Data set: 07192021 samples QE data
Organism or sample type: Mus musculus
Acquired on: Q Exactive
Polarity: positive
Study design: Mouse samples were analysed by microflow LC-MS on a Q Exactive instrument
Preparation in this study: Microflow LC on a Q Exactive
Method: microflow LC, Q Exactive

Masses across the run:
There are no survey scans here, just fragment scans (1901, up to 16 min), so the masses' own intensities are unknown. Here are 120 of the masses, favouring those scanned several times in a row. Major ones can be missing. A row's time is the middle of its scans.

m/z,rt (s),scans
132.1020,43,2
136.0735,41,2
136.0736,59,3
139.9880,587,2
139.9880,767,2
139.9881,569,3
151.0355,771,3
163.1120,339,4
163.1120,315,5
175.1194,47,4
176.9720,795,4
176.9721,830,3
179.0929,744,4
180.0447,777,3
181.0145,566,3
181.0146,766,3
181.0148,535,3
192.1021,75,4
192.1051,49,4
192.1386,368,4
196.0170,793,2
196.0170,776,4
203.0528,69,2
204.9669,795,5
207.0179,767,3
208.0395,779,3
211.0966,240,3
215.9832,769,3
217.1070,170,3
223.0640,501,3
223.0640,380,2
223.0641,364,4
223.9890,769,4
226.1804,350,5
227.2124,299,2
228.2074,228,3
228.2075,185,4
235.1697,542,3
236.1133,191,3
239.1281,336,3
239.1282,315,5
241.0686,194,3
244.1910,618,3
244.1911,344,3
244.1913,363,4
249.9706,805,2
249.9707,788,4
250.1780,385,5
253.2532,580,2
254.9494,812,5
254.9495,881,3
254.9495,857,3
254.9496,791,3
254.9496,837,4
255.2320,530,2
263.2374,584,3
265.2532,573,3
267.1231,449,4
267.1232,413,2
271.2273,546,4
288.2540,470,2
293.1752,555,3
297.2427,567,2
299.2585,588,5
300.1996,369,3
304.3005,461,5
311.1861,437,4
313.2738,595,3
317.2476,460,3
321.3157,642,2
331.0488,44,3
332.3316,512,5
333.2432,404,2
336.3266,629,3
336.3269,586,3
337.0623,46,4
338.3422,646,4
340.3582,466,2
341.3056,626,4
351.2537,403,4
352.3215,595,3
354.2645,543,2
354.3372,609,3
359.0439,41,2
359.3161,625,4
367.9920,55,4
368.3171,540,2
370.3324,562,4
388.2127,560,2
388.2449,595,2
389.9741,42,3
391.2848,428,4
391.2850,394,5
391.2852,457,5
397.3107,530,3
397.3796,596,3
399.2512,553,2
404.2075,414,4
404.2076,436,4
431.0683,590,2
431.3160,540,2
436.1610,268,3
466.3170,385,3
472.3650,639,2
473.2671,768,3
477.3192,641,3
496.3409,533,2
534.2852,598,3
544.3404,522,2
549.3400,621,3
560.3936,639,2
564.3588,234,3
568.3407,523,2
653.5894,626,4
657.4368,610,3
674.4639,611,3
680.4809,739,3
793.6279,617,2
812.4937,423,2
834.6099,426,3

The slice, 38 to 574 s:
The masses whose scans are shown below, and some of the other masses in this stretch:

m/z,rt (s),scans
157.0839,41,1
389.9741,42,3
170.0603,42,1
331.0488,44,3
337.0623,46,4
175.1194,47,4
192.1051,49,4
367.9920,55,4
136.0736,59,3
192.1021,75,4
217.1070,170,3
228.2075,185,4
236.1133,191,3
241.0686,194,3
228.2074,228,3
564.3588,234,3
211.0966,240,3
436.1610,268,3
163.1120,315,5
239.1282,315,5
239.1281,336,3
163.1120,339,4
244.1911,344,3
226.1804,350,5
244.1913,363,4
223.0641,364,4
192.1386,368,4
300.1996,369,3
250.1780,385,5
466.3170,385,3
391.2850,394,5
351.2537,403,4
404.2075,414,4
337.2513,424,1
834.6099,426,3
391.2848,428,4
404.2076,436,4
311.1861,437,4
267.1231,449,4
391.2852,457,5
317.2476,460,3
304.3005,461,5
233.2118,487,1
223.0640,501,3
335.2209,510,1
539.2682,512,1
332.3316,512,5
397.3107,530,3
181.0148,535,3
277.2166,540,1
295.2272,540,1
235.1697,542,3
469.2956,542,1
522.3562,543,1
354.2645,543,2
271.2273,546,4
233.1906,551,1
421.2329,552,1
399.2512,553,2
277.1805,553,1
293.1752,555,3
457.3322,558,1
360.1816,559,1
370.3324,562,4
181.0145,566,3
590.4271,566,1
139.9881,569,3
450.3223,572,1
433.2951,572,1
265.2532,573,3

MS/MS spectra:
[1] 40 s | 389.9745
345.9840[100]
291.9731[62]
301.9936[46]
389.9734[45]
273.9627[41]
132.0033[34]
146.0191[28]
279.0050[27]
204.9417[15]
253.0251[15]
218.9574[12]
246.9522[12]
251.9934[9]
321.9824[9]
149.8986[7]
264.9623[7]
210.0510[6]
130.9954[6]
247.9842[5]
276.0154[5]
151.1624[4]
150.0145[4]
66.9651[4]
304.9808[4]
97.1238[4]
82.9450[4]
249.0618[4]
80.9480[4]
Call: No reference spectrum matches. Tentative formulas, best first: C10H9NNaO12S+, score 0.09. Losses from the precursor: CO2 to 345.9840.

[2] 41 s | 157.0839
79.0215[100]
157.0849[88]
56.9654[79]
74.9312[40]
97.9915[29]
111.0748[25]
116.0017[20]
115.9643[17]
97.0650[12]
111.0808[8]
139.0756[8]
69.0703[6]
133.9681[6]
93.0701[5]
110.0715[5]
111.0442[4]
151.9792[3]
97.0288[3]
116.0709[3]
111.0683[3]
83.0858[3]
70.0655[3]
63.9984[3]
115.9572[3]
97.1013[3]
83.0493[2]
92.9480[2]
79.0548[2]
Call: Tentative composition C6H14NaO3+. The call may need more than this one scan. Much of the strong signal is not assigned to this ion.

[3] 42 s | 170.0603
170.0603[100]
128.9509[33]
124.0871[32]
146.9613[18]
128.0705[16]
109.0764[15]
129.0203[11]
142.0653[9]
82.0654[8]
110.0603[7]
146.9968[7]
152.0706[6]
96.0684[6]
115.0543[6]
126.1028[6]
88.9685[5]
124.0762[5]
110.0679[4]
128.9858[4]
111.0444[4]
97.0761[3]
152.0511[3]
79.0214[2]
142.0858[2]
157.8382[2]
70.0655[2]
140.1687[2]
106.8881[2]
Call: Ion formula C11H8NO+; adduct and structure open. This scan alone may not settle the call.

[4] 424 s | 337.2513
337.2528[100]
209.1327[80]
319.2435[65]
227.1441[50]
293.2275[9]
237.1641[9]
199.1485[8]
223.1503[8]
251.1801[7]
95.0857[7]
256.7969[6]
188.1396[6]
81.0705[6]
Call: Tentative composition C24H33O+. Confidence 0.84.
Fragment ions: 337.2528: precursor | 319.2435: C24H31+ (loss of H2O) | 293.2275: C22H29+ (loss of C2H4O) | 251.1801: C19H23+ (loss of C5H10O) | 237.1641: C18H21+ | 227.1441: C16H19O+ | 209.1327: C16H17+ | 199.1485: C15H19+ | 95.0857: C7H11+ | 81.0705: C6H9+

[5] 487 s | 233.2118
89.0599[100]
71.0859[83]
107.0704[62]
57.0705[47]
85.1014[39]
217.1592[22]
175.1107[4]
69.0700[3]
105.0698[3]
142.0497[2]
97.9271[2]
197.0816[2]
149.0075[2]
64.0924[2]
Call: Tentatively 2-(2-nonoxyethoxy)ethanol, CCCCCCCCCOCCOCCO (C13H28O3, [M+H]+). Confidence 0.56. Likely class: Organooxygen compounds.
Structure candidates for C13H28O3 [M+H]+, most likely first: 2-(2-nonoxyethoxy)ethanol, CCCCCCCCCOCCOCCO: 56% | 2-[2-(7-methyloctoxy)ethoxy]ethanol, CC(C)CCCCCCOCCOCCO: 4% | none of these: 40%
Fragment ions: 107.0704: C4H11O3+ | 85.1014: C6H13+ | 71.0859: C5H11+ | 57.0705: C4H9+

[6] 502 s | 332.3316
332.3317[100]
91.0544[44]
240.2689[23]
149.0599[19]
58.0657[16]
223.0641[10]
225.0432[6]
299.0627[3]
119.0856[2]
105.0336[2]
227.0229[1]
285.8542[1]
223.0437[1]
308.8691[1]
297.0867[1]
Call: [M]+ of C23H42N; probably Benzyl-dimethyl-tetradecylammonium, CCCCCCCCCCCCCC[N+](C)(C)Cc1ccccc1 or a near isomer. Confidence 0.87. Likely class: Benzene and substituted derivatives. This scan alone may not settle the call.
Fragment ions: 332.3317: precursor | 240.2689: C16H34N+ (loss of C7H8) | 119.0856: C9H11+ | 91.0544: C7H7+ | 58.0657: C3H8N+

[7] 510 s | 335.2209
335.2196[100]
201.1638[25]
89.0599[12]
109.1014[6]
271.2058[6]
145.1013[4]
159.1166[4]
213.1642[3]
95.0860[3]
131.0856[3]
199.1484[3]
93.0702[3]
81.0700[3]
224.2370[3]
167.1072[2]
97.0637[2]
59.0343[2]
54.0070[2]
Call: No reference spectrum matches. Formula: undetermined. Losses from the precursor: CH2O2 + H2O to 271.2058. Fragments with one fitting formula: 167.1072 C10H15O2+, 159.1166 C12H15+, 145.1013 C11H13+, 131.0856 C10H11+, 109.1014 C8H13+, 95.0860 C7H11+, 93.0702 C7H9+, 89.0599 C4H9O2+, 81.0700 C6H9+. Possible markers: 89.0599 (polyethylene glycol unit).

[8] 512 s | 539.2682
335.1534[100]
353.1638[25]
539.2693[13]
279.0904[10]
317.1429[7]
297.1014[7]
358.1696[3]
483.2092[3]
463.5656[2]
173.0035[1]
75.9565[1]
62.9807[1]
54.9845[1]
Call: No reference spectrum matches. Tentative formulas, best first: C30H40N2O5P+, score 0.24; C31H40ClN2O4+, score 0.10.

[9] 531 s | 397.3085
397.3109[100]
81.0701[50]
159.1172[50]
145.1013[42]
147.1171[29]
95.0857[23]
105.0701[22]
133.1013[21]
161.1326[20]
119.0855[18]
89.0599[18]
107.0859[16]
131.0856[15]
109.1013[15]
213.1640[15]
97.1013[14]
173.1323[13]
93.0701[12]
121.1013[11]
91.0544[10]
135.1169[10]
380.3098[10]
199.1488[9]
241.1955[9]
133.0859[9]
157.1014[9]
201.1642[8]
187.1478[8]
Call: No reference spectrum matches. Formula: undetermined. Fragments with one fitting formula: 173.1323 C13H17+, 161.1326 C12H17+, 159.1172 C12H15+, 157.1014 C12H13+, 147.1171 C11H15+, 145.1013 C11H13+, 135.1169 C10H15+, 133.1013 C10H13+, 133.0859 C6H13O3+, 131.0856 C10H11+, 121.1013 C9H13+, 119.0855 C9H11+, 109.1013 C8H13+, 107.0859 C8H11+, 105.0701 C8H9+, 97.1013 C7H13+, 95.0857 C7H11+, 93.0701 C7H9+, 91.0544 C7H7+, 89.0599 C4H9O2+, 81.0701 C6H9+. Possible markers: 133.0859 (polyethylene glycol unit), 91.0544 (benzyl or tropylium), 89.0599 (polyethylene glycol unit).

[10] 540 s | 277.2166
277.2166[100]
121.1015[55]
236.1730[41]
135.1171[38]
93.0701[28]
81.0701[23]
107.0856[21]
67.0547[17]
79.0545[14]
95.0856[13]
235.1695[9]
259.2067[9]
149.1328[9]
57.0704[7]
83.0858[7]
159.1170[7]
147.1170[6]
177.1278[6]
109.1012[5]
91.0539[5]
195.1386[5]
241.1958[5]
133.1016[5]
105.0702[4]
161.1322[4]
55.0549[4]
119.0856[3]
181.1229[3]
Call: Ion formula C18H29O2+; adduct and structure open. Confidence 1.00.
Fragment ions: 277.2166: precursor | 259.2067: C18H27O+ (loss of H2O) | 241.1958: C18H25+ (loss of 2 H2O) | 235.1695: C15H23O2+ (loss of C3H6) | 195.1386: C12H19O2+ (loss of C6H10) | 181.1229: C11H17O2+ (loss of C7H12) | 177.1278: C12H17O+ | 161.1322: C12H17+ | 159.1170: C12H15+ | 149.1328: C11H17+ | 147.1170: C11H15+ | 135.1171: C10H15+ | 133.1016: C10H13+ | 121.1015: C9H13+ | 119.0856: C9H11+ | 109.1012: C8H13+ | 107.0856: C8H11+ | 105.0702: C8H9+ | 95.0856: C7H11+ | 93.0701: C7H9+ | 91.0539: C7H7+ | 83.0858: C6H11+ | 81.0701: C6H9+ | 79.0545: C6H7+ | 67.0547: C5H7+ | 57.0704: C4H9+ | 55.0549: C4H7+

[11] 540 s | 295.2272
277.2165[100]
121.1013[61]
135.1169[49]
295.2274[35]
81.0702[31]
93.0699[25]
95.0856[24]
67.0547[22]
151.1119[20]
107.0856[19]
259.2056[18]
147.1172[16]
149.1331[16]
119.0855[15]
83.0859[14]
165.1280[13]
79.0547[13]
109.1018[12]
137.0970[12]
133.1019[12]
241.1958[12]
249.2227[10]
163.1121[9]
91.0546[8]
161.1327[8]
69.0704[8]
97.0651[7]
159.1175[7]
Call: Ion formula C18H31O3+; adduct and structure open. Confidence 1.00.
Fragment ions: 295.2274: precursor | 277.2165: C18H29O2+ (loss of H2O) | 259.2056: C18H27O+ (loss of 2 H2O) | 249.2227: C17H29O+ (loss of CH2O2) | 241.1958: C18H25+ (loss of 3 H2O) | 165.1280: C11H17O+ | 163.1121: C11H15O+ | 161.1327: C12H17+ | 159.1175: C12H15+ | 151.1119: C10H15O+ | 149.1331: C11H17+ | 147.1172: C11H15+ | 137.0970: C9H13O+ | 135.1169: C10H15+ | 133.1019: C10H13+ | 121.1013: C9H13+ | 119.0855: C9H11+ | 109.1018: C8H13+ | 107.0856: C8H11+ | 97.0651: C6H9O+ | 95.0856: C7H11+ | 93.0699: C7H9+ | 91.0546: C7H7+ | 83.0859: C6H11+ | 81.0702: C6H9+ | 79.0547: C6H7+ | 69.0704: C5H9+ | 67.0547: C5H7+

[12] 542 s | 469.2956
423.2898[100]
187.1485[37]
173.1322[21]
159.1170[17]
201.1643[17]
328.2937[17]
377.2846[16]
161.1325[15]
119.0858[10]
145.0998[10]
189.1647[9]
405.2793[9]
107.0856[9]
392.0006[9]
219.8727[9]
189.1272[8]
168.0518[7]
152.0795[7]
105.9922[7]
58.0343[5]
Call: Ion formula C29H41O5+; adduct and structure open. Confidence 0.98.
Fragment ions: 423.2898: C28H39O3+ (loss of CH2O2) | 405.2793: C28H37O2+ (loss of CH2O2 + H2O) | 377.2846: C27H37O+ (loss of C2H4O4) | 201.1643: C15H21+ | 189.1647: C14H21+ | 189.1272: C13H17O+ | 187.1485: C14H19+ | 173.1322: C13H17+ | 161.1325: C12H17+ | 159.1170: C12H15+ | 119.0858: C9H11+ | 107.0856: C8H11+

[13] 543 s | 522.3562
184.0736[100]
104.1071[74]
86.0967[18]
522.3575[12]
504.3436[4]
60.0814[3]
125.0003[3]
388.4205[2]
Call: [M+H]+ of LPC 18:1, C26H52NO7P (rule-based lipid annotation).
Fragment ions: 522.3575: precursor | 184.0736: C5H15NO4P+ | 104.1071: C5H14NO+ | 86.0967: C5H12N+

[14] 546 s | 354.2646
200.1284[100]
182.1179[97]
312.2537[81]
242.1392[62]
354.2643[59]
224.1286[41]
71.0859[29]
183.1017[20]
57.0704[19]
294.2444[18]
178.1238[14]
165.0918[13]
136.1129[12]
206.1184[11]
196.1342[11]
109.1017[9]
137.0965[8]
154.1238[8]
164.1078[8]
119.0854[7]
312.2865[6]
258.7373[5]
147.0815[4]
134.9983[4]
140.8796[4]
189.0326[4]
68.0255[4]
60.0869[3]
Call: Ion formula C20H36NO4+; adduct and structure open. Confidence 1.00.
Fragment ions: 354.2643: precursor | 312.2537: C18H34NO3+ (loss of C2H2O) | 242.1392: C12H20NO4+ | 224.1286: C12H18NO3+ | 200.1284: C10H18NO3+ | 196.1342: C11H18NO2+ | 183.1017: C10H15O3+ | 182.1179: C10H16NO2+ | 178.1238: C11H16NO+ | 165.0918: C10H13O2+ | 164.1078: C10H14NO+ | 154.1238: C9H16NO+ | 147.0815: C10H11O+ | 137.0965: C9H13O+ | 136.1129: C9H14N+ | 119.0854: C9H11+ | 109.1017: C8H13+ | 71.0859: C5H11+ | 57.0704: C4H9+

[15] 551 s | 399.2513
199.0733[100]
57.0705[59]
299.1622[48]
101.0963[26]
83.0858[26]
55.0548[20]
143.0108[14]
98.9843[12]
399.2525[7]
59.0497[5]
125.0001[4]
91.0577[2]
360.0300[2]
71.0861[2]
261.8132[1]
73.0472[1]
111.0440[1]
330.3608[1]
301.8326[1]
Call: C18H39O7P, seen as [M+H]+; assigned to Tri(butoxyethyl)phosphate, CCCCOCCOP(=O)(OCCOCCCC)OCCOCCCC. Confidence 0.97. Likely class: Organic phosphoric acids and derivatives.
Structure candidates for C18H39O7P [M+H]+, most likely first: Tri(butoxyethyl)phosphate, CCCCOCCOP(=O)(OCCOCCCC)OCCOCCCC: 97% | none of these: 3%
Fragment ions: 399.2525: precursor | 299.1622: C12H28O6P+ | 199.0733: C6H16O5P+ | 143.0108: C2H8O5P+ | 125.0001: C2H6O4P+ | 101.0963: C6H13O+ | 98.9843: H4O4P+ | 83.0858: C6H11+ | 59.0497: C3H7O+ | 57.0705: C4H9+ | 55.0548: C4H7+

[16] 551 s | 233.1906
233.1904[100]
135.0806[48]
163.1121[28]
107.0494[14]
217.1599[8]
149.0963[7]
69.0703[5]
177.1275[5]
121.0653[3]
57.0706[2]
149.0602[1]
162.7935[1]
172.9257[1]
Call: Ion formula C16H25O+; adduct and structure open. Confidence 1.00.
Fragment ions: 233.1904: precursor | 217.1599: C15H21O+ (loss of CH4) | 177.1275: C12H17O+ (loss of C4H8) | 163.1121: C11H15O+ (loss of C5H10) | 149.0963: C10H13O+ (loss of C6H12) | 135.0806: C9H11O+ (loss of C7H14) | 121.0653: C8H9O+ | 107.0494: C7H7O+ | 69.0703: C5H9+

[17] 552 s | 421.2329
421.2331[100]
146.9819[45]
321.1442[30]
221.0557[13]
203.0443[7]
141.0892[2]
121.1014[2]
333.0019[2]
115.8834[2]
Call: Appears at about the same time as scan 15, and the two masses fit one molecule, C18H39O7P, as [M+H]+ there and [M+Na]+ here. That would make the ion C18H39NaO7P+.
Structure candidates for C18H39O7P [M+Na]+, most likely first: Tri(butoxyethyl)phosphate, CCCCOCCOP(=O)(OCCOCCCC)OCCOCCCC: 17% | none of these: 83%
Fragment ions: 421.2331: precursor | 321.1442: C12H27NaO6P+ | 221.0557: C6H15NaO5P+ | 203.0443: C6H13NaO4P+ | 146.9819: C2H5NaO4P+ | 141.0892: C6H14NaO2+ | 121.1014: C9H13+

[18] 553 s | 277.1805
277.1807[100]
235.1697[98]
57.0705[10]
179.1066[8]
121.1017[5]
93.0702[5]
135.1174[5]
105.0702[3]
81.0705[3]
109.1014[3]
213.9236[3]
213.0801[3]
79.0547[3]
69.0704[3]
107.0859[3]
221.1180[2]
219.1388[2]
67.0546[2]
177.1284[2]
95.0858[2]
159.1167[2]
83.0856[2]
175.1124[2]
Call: Ion formula C17H25O3+; adduct and structure open. Confidence 1.00.
Fragment ions: 277.1807: precursor | 235.1697: C15H23O2+ (loss of C2H2O) | 179.1066: C11H15O2+ (loss of C6H10O) | 135.1174: C10H15+ | 121.1017: C9H13+ | 93.0702: C7H9+ | 57.0705: C4H9+

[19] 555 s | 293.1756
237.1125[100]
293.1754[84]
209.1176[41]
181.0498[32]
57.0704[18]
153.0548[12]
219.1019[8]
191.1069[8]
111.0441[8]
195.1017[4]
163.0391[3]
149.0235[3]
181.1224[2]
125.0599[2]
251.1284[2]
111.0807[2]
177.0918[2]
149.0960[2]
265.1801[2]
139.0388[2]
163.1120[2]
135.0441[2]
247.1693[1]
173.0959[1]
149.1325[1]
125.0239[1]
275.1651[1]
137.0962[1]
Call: Ion formula C17H25O4+; adduct and structure open. Confidence 0.99.
Fragment ions: 293.1754: precursor | 237.1125: C13H17O4+ (loss of C4H8) | 219.1019: C13H15O3+ (loss of C4H10O) | 209.1176: C12H17O3+ (loss of C5H8O) | 195.1017: C11H15O3+ (loss of C6H10O) | 191.1069: C12H15O2+ | 181.0498: C9H9O4+ | 153.0548: C8H9O3+ | 111.0441: C6H7O2+ | 57.0704: C4H9+

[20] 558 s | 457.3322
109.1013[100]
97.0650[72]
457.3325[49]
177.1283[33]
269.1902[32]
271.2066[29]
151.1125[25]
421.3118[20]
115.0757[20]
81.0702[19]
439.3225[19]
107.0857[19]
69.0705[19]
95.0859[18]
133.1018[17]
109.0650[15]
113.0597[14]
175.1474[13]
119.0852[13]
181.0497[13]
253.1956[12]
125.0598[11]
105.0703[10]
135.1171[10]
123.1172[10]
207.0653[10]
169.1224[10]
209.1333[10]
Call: Ion formula C29H45O4+; adduct and structure open. Confidence 1.00. Likely class: Steroids and steroid derivatives.
Fragment ions: 457.3325: precursor | 439.3225: C29H43O3+ (loss of H2O) | 421.3118: C29H41O2+ (loss of 2 H2O) | 271.2066: C19H27O+ | 269.1902: C19H25O+ | 253.1956: C19H25+ | 209.1333: C16H17+ | 207.0653: C11H11O4+ | 181.0497: C9H9O4+ | 177.1283: C12H17O+ | 175.1474: C13H19+ | 169.1224: C10H17O2+ | 151.1125: C10H15O+ | 135.1171: C10H15+ | 133.1018: C10H13+ | 125.0598: C7H9O2+ | 123.1172: C9H15+ | 119.0852: C9H11+ | 115.0757: C6H11O2+ | 113.0597: C6H9O2+ | 109.1013: C8H13+ | 109.0650: C7H9O+ | 107.0857: C8H11+ | 105.0703: C8H9+ | 97.0650: C6H9O+ | 95.0859: C7H11+ | 81.0702: C6H9+ | 69.0705: C5H9+

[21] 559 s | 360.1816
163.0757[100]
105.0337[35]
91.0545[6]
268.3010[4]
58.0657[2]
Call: Tentatively Di(propylene glycol) dibenzoate, CC(COCC(C)OC(=O)c1ccccc1)OC(=O)c1ccccc1 (C20H22O5, [M+NH4]+). Confidence 0.65.
Structure candidates for C20H22O5 [M+NH4]+, most likely first: Di(propylene glycol) dibenzoate, CC(COCC(C)OC(=O)c1ccccc1)OC(=O)c1ccccc1: 65% | 3-(2-benzoyloxypropoxy)propyl benzoate, CC(COCCCOC(=O)c1ccccc1)OC(=O)c1ccccc1: 24% | 2-(2-benzoyloxypropoxy)propyl benzoate, CC(COC(=O)c1ccccc1)OCC(C)OC(=O)c1ccccc1: 5% | none of these: 6%
Fragment ions: 163.0757: C10H11O2+ | 105.0337: C7H5O+ | 91.0545: C7H7+

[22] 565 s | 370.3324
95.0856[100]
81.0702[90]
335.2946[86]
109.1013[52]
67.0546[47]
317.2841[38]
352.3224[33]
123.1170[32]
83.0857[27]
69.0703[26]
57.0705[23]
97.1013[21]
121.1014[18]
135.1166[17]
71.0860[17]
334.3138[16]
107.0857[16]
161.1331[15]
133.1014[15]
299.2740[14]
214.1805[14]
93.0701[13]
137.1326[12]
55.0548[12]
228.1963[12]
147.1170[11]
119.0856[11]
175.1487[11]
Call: C22H44NO3+; most likely C22H43NO3 as [M+H]+. No structure assigned. Confidence 0.81.
Fragment ions: 352.3224: C22H42NO2+ (loss of H2O) | 335.2946: C22H39O2+ (loss of H2O + NH3) | 317.2841: C22H37O+ (loss of 2 H2O + NH3) | 299.2740: C22H35+ | 228.1963: C13H26NO2+ | 214.1805: C12H24NO2+ | 175.1487: C13H19+ | 161.1331: C12H17+ | 147.1170: C11H15+ | 137.1326: C10H17+ | 135.1166: C10H15+ | 133.1014: C10H13+ | 123.1170: C9H15+ | 121.1014: C9H13+ | 119.0856: C9H11+ | 109.1013: C8H13+ | 107.0857: C8H11+ | 97.1013: C7H13+ | 95.0856: C7H11+ | 93.0701: C7H9+ | 83.0857: C6H11+ | 81.0702: C6H9+ | 71.0860: C5H11+ | 69.0703: C5H9+ | 67.0546: C5H7+ | 57.0705: C4H9+ | 55.0548: C4H7+

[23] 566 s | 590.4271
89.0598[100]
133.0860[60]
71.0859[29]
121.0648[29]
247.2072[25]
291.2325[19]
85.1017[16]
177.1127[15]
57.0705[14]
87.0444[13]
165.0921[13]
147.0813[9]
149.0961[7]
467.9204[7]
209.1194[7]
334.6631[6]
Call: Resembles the [M+NH4]+ spectrum of Nonoxynol-9 (CCCCCCCCCc1ccc(OCCOCCOCCOCCOCCOCCOCCOCCOCCO)cc1, m/z 634.4525); the precursor differs by -C2H4O. (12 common, 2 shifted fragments) Formula C31H56O9, [M+NH4]+. The link is tentative.
Fragment ions: 291.2325: C19H31O2+ | 165.0921: C10H13O2+ | 149.0961: C10H13O+ | 147.0813: C10H11O+ | 121.0648: C8H9O+ | 87.0444: C4H7O2+ | 85.1017: C6H13+ | 71.0859: C5H11+ | 57.0705: C4H9+

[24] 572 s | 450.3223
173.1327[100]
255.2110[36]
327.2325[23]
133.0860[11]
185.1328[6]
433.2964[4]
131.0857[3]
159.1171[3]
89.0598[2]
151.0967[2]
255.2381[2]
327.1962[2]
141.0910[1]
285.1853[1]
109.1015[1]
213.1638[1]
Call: Ion formula C26H44NO5+; adduct and structure open. Confidence 1.00.
Fragment ions: 433.2964: C26H41O5+ (loss of NH3) | 255.2110: C19H27+ | 185.1328: C14H17+ | 173.1327: C13H17+

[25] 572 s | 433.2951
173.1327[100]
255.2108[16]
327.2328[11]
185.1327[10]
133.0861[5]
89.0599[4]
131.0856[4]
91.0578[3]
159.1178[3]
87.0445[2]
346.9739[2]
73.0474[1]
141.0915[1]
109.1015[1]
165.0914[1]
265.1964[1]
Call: Tentatively CC(C)c1ccc2c(c1)CCC1C(C)(C(=O)OCCOCCOCCO)CCCC21C (C26H40O5, [M+H]+). Confidence 0.69.
Structure candidates for C26H40O5 [M+H]+, most likely first: CC(C)c1ccc2c(c1)CCC1C(C)(C(=O)OCCOCCOCCO)CCCC21C: 69% | none of these: 31%
Fragment ions: 327.2328: C22H31O2+ | 255.2108: C19H27+ | 185.1327: C14H17+ | 173.1327: C13H17+ | 131.0856: C10H11+

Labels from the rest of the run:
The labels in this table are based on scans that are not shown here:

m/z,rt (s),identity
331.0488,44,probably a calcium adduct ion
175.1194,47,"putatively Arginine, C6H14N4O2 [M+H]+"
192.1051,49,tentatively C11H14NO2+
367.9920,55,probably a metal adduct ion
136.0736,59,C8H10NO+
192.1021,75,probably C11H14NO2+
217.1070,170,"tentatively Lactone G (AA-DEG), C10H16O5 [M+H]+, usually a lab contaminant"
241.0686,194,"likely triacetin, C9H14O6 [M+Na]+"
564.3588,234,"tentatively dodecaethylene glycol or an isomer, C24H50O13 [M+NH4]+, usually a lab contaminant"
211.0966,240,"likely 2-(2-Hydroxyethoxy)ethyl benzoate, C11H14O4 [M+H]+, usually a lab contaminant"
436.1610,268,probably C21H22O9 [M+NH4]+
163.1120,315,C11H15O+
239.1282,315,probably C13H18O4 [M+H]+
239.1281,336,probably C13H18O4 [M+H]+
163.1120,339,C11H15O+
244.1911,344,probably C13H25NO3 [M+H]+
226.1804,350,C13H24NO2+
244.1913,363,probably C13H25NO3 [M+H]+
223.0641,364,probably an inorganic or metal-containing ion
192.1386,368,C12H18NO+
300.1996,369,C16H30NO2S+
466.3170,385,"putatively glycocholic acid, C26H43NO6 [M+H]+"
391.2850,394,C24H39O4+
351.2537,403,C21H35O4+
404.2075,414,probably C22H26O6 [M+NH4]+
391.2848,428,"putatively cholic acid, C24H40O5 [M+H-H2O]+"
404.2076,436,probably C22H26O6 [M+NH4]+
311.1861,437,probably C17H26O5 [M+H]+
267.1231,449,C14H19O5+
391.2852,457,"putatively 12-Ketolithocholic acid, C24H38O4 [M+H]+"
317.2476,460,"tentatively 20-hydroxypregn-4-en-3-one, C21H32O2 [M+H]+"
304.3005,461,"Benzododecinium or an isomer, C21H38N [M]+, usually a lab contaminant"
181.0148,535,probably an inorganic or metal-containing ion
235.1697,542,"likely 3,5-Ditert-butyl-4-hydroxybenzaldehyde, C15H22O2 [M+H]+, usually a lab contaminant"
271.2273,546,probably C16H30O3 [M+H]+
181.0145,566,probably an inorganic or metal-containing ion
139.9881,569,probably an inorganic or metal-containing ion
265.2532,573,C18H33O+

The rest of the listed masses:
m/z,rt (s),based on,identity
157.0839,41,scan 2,tentatively C6H14NaO3+ (the spectrum may be mixed)
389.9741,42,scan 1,unassigned
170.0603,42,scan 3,probably C11H8NO+
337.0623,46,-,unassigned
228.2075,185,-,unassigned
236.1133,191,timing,probably [M+NH4]+ of the molecule that gives 241.0686 (likely triacetin)
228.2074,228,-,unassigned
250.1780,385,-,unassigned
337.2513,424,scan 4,tentatively C24H33O+
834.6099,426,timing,probably [2M+NH4]+ of the molecule that gives 391.2848 (putatively cholic acid)
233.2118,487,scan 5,"tentatively 2-(2-nonoxyethoxy)ethanol, C13H28O3 [M+H]+, usually a lab contaminant"
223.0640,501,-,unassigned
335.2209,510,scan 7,unassigned
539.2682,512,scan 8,unassigned
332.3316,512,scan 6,"likely Benzyl-dimethyl-tetradecylammonium or an isomer, C23H42N [M]+, usually a lab contaminant"
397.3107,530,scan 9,unassigned
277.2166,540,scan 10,C18H29O2+
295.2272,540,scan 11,C18H31O3+
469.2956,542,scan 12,C29H41O5+
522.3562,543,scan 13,"LPC 18:1, C26H52NO7P [M+H]+"
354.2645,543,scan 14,C20H36NO4+
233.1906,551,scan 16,C16H25O+
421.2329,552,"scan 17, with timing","probably [M+Na]+ of the molecule that gives 399.2512 (Tri(butoxyethyl)phosphate), usually a lab contaminant"
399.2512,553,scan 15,"Tri(butoxyethyl)phosphate, C18H39O7P [M+H]+, usually a lab contaminant"
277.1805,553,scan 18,C17H25O3+
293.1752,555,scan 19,C17H25O4+
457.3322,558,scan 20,C29H45O4+
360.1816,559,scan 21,"tentatively Di(propylene glycol) dibenzoate, C20H22O5 [M+NH4]+, usually a lab contaminant"
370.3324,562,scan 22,probably C22H43NO3 [M+H]+
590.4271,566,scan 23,probably C31H56O9 [M+NH4]+
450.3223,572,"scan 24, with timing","probably [M+NH4]+ of the molecule that gives 433.2951 (C26H40O5), usually a lab contaminant"
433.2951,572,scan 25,"tentatively CC(C)c1ccc2c(c1)CCC1C(C)(C(=O)OCCOCCOCCO)CCCC21C, C26H40O5 [M+H]+, usually a lab contaminant"

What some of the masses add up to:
- At 194 s, 2 masses probably come from one molecule, likely triacetin (C9H14O6): 241.0686 [M+Na]+ and 236.1133 [M+NH4]+.
- At 428 s, 2 masses probably come from one molecule, putatively cholic acid (C24H40O5): 391.2848 [M+H-H2O]+ and 834.6099 [2M+NH4]+.
- At 553 s, 2 masses probably come from one molecule, Tri(butoxyethyl)phosphate (C18H39O7P), usually a lab contaminant: 399.2512 [M+H]+ and 421.2329 [M+Na]+.
- At 572 s, 2 masses probably come from one molecule, tentatively CC(C)c1ccc2c(c1)CCC1C(C)(C(=O)OCCOCCOCCO)CCCC21C (C26H40O5), usually a lab contaminant: 433.2951 [M+H]+ and 450.3223 [M+NH4]+.